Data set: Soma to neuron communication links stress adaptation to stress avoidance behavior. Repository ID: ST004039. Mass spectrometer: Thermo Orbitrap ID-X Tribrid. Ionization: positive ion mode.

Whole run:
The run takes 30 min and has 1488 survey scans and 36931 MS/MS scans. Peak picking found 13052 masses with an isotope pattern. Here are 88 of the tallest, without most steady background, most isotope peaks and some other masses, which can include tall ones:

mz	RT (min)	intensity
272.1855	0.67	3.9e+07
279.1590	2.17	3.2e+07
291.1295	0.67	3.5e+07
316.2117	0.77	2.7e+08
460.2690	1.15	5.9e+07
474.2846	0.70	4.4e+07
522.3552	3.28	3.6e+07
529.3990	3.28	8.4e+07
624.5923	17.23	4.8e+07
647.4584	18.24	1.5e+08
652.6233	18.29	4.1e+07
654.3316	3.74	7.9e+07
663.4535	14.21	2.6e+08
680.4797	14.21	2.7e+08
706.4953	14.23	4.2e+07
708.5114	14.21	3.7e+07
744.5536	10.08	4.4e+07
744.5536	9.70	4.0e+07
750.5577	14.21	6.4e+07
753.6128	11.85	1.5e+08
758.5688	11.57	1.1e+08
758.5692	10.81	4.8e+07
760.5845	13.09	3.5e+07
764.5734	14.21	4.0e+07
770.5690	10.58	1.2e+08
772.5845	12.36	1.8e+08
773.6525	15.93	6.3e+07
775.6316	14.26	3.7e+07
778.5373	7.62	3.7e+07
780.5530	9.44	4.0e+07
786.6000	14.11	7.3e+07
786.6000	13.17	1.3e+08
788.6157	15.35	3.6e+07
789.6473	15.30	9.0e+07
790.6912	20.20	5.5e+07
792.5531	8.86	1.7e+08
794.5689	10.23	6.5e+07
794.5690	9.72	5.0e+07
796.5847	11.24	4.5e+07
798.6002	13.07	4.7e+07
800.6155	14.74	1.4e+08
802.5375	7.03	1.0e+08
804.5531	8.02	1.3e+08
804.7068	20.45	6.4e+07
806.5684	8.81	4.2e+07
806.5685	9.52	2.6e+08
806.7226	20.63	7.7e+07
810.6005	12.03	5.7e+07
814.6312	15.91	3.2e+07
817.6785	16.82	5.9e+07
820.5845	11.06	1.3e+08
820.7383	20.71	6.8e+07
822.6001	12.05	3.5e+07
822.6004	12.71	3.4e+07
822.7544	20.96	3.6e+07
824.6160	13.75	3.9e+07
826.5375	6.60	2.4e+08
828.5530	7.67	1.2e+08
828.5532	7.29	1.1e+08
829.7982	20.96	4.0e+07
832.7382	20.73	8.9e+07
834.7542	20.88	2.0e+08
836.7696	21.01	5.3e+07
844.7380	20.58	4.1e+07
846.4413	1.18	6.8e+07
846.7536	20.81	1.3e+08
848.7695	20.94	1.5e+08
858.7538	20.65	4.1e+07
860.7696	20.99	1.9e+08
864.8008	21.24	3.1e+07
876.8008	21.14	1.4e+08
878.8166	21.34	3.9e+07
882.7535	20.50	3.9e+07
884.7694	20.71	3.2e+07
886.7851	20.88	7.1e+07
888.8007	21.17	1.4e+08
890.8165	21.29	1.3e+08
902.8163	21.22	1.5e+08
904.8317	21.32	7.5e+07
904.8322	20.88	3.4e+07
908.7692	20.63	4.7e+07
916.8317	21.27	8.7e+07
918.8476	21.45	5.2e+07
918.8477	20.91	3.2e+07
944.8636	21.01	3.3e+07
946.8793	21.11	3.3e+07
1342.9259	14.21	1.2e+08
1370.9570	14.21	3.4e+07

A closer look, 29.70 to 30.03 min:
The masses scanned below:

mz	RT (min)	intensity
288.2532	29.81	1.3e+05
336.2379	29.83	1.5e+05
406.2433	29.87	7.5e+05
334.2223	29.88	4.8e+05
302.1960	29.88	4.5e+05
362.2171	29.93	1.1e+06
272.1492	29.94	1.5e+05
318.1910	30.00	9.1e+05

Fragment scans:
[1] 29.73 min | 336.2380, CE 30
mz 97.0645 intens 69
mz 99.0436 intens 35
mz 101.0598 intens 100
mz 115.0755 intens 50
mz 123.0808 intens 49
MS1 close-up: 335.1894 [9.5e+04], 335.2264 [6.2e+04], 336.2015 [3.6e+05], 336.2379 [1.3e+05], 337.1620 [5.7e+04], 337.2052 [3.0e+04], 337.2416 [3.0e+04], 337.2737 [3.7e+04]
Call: The ion is C16H34NO6+.
Peak formulas, by exact mass:
123.0808 C8H11O+
115.0755 C6H11O2+
101.0598 C5H9O2+
99.0436 C5H7O2+
97.0645 C6H9O+

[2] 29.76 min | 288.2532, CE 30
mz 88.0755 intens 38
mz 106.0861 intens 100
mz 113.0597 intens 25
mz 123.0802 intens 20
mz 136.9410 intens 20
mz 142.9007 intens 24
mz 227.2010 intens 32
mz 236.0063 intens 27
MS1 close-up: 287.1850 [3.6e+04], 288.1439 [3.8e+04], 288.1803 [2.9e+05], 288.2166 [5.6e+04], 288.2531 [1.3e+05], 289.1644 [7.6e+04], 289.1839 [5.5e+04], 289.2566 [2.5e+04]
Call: [M+H]+ of C16H33NO3: Lauryl diethanolamide, CCCCCCCCCCCC(=O)N(CCO)CCO, or an isomer much like it. Class: Fatty Acyls.
Ranked candidates for C16H33NO3 [M+H]+:
Lauryl diethanolamide, CCCCCCCCCCCC(=O)N(CCO)CCO 0.15
something else 0.85
Peak formulas, by exact mass:
227.2010 C14H27O2+ (C2H7NO lost)
123.0802 C8H11O+
113.0597 C6H9O2+
106.0861 C4H12NO2+ (C12H22O lost)
88.0755 C4H10NO+

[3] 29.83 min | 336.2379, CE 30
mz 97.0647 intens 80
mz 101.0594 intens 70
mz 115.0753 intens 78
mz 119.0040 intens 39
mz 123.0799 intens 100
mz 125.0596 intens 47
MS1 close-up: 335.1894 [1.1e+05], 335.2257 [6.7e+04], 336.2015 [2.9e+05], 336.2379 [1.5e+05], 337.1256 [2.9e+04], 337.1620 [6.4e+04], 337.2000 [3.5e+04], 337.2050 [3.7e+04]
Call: The ion is C16H34NO6+.
Peak formulas, by exact mass:
125.0596 C7H9O2+
123.0799 C8H11O+
115.0753 C6H11O2+
101.0594 C5H9O2+
97.0647 C6H9O+

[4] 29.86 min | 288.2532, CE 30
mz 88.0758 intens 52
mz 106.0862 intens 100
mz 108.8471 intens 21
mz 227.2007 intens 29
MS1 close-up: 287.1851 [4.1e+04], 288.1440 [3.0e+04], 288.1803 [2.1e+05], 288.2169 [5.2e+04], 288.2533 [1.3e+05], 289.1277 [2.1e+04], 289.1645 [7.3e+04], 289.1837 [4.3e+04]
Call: [M+H]+ of C16H33NO3: Lauryl diethanolamide, CCCCCCCCCCCC(=O)N(CCO)CCO, or an isomer much like it. Class: Fatty Acyls.
Ranked candidates for C16H33NO3 [M+H]+:
Lauryl diethanolamide, CCCCCCCCCCCC(=O)N(CCO)CCO 0.16
something else 0.84
Peak formulas, by exact mass:
227.2007 C14H27O2+ (C2H7NO lost)
106.0862 C4H12NO2+ (C12H22O lost)
88.0758 C4H10NO+

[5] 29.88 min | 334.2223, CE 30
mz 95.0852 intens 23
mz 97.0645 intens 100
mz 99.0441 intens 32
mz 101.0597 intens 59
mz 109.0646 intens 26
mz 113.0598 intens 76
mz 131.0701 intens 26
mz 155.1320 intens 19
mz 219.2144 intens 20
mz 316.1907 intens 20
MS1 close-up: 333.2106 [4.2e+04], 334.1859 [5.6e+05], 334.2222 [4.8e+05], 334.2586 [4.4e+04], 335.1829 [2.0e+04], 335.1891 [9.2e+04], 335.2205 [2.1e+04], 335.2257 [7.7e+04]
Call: The ion is C16H32NO6+.
Peak formulas, by exact mass:
131.0701 C6H11O3+
113.0598 C6H9O2+
109.0646 C7H9O+
101.0597 C5H9O2+
99.0441 C5H7O2+
97.0645 C6H9O+
95.0852 C7H11+

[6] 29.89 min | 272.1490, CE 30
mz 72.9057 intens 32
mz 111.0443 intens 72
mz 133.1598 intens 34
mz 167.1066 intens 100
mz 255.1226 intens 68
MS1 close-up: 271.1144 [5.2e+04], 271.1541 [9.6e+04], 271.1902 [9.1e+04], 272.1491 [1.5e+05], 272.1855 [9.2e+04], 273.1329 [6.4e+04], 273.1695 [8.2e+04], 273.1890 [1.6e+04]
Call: The ion is C13H22NO5+.
Peak formulas, by exact mass:
255.1226 C13H19O5+ (NH3 lost)
167.1066 C10H15O2+ (C3H7NO3 lost)
111.0443 C6H7O2+ (C7H15NO3 lost)

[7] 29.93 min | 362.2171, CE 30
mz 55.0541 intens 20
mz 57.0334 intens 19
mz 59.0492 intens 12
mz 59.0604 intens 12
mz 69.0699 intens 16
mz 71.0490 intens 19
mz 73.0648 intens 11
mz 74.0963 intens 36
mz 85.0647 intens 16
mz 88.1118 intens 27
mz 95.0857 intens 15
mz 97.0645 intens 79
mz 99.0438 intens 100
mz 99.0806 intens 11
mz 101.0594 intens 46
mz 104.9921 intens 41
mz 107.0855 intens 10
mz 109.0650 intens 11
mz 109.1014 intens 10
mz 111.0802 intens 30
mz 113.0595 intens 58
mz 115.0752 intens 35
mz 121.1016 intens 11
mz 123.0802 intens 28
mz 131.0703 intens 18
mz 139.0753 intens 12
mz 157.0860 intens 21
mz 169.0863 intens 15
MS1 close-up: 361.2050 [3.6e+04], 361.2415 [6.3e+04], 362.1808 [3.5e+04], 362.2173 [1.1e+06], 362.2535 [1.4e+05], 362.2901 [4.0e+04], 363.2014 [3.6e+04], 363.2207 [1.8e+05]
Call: The ion is C17H32NO7+.
Peak formulas, by exact mass:
169.0863 C9H13O3+ (C8H19NO4 lost)
157.0860 C8H13O3+
139.0753 C8H11O2+
131.0703 C6H11O3+
123.0802 C8H11O+
121.1016 C9H13+
115.0752 C6H11O2+
113.0595 C6H9O2+
111.0802 C7H11O+
109.1014 C8H13+
109.0650 C7H9O+
107.0855 C8H11+
101.0594 C5H9O2+
99.0806 C6H11O+
99.0438 C5H7O2+
97.0645 C6H9O+
95.0857 C7H11+
85.0647 C5H9O+
73.0648 C4H9O+
71.0490 C4H7O+
69.0699 C5H9+
59.0492 C3H7O+
57.0334 C3H5O+
55.0541 C4H7+

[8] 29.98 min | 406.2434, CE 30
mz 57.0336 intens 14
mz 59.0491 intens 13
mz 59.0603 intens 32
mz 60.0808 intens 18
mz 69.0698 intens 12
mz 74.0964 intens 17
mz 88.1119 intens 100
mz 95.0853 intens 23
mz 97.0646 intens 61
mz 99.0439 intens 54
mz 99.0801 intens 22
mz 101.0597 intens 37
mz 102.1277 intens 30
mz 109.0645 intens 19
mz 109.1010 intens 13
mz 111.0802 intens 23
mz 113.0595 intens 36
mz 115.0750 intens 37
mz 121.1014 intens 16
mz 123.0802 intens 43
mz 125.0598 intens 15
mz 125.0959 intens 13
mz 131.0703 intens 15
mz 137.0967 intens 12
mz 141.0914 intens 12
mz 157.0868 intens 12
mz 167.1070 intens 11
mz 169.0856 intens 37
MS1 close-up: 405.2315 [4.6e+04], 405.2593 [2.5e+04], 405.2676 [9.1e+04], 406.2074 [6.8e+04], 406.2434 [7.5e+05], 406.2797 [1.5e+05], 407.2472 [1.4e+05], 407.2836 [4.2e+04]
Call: Best ion formula, uncertain: C19H36NO8+.
Peak formulas, by exact mass:
169.0856 C9H13O3+
167.1070 C10H15O2+
141.0914 C8H13O2+
137.0967 C9H13O+
131.0703 C6H11O3+
125.0959 C8H13O+
125.0598 C7H9O2+
123.0802 C8H11O+
121.1014 C9H13+
115.0750 C6H11O2+
113.0595 C6H9O2+
111.0802 C7H11O+
109.1010 C8H13+
109.0645 C7H9O+
101.0597 C5H9O2+
99.0801 C6H11O+
99.0439 C5H7O2+
97.0646 C6H9O+
95.0853 C7H11+
69.0698 C5H9+
59.0491 C3H7O+
57.0336 C3H5O+

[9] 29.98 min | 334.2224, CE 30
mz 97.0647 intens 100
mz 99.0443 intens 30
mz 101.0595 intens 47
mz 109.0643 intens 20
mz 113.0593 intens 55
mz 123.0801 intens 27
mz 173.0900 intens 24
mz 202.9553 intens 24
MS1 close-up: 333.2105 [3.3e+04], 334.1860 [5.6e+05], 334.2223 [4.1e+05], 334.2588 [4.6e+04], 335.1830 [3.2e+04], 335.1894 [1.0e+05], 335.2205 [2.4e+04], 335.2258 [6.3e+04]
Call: The ion is C16H32NO6+.
Peak formulas, by exact mass:
123.0801 C8H11O+
113.0593 C6H9O2+
109.0643 C7H9O+
101.0595 C5H9O2+
99.0443 C5H7O2+
97.0647 C6H9O+

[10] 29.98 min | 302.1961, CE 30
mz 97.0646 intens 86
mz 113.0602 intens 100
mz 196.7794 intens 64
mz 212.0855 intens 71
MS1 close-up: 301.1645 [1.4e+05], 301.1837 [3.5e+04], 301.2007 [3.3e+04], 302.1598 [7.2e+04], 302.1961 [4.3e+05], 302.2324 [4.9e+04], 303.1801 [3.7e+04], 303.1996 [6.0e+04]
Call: The ion is C15H28NO5+.
Peak formulas, by exact mass:
113.0602 C6H9O2+ (C9H19NO3 lost)
97.0646 C6H9O+

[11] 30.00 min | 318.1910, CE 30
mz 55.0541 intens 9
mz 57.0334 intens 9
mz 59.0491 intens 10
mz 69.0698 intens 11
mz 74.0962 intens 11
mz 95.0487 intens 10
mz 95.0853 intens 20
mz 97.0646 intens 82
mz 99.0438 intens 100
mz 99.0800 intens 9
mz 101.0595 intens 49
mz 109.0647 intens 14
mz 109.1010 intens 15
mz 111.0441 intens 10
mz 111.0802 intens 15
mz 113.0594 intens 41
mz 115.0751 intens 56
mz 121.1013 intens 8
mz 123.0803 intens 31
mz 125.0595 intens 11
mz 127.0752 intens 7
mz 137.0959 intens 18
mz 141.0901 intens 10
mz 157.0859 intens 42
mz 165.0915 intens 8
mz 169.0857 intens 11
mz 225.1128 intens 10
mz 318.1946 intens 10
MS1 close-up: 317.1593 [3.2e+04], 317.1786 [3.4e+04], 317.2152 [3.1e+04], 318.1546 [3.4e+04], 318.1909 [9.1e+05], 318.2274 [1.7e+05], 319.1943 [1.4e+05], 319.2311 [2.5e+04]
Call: Ion C15H28NO6+, likely [M+NH4]+ of C15H24O6; structure open.
Peak formulas, by exact mass:
169.0857 C9H13O3+ (C6H15NO3 lost)
165.0915 C10H13O2+
157.0859 C8H13O3+ (C7H15NO3 lost)
141.0901 C8H13O2+ (C7H15NO4 lost)
137.0959 C9H13O+ (C6H15NO5 lost)
127.0752 C7H11O2+ (C8H17NO4 lost)
125.0595 C7H9O2+ (C8H19NO4 lost)
123.0803 C8H11O+ (C7H17NO5 lost)
121.1013 C9H13+ (C6H15NO6 lost)
115.0751 C6H11O2+
113.0594 C6H9O2+
111.0802 C7H11O+
111.0441 C6H7O2+
109.1010 C8H13+
109.0647 C7H9O+
101.0595 C5H9O2+
99.0800 C6H11O+
99.0438 C5H7O2+
97.0646 C6H9O+
95.0853 C7H11+
95.0487 C6H7O+
69.0698 C5H9+
59.0491 C3H7O+
57.0334 C3H5O+
55.0541 C4H7+

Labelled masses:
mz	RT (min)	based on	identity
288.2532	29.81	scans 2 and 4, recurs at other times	Lauryl diethanolamide or an isomer, C16H33NO3 [M+H]+, usually a lab contaminant (perhaps background, or a peak's tail)
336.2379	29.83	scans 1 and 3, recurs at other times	C16H34NO6+ (perhaps background, or a peak's tail)
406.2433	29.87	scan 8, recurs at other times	tentatively C19H36NO8+ (perhaps background, or a peak's tail)
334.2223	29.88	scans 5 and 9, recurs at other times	C16H32NO6+ (perhaps background, or a peak's tail)
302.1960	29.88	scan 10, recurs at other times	C15H28NO5+ (perhaps background, or a peak's tail)
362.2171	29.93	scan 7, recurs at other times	C17H32NO7+ (perhaps background, or a peak's tail)
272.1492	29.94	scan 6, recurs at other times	C13H22NO5+ (perhaps background, or a peak's tail)
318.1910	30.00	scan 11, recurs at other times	probably C15H24O6 [M+NH4]+ (perhaps background, or a peak's tail)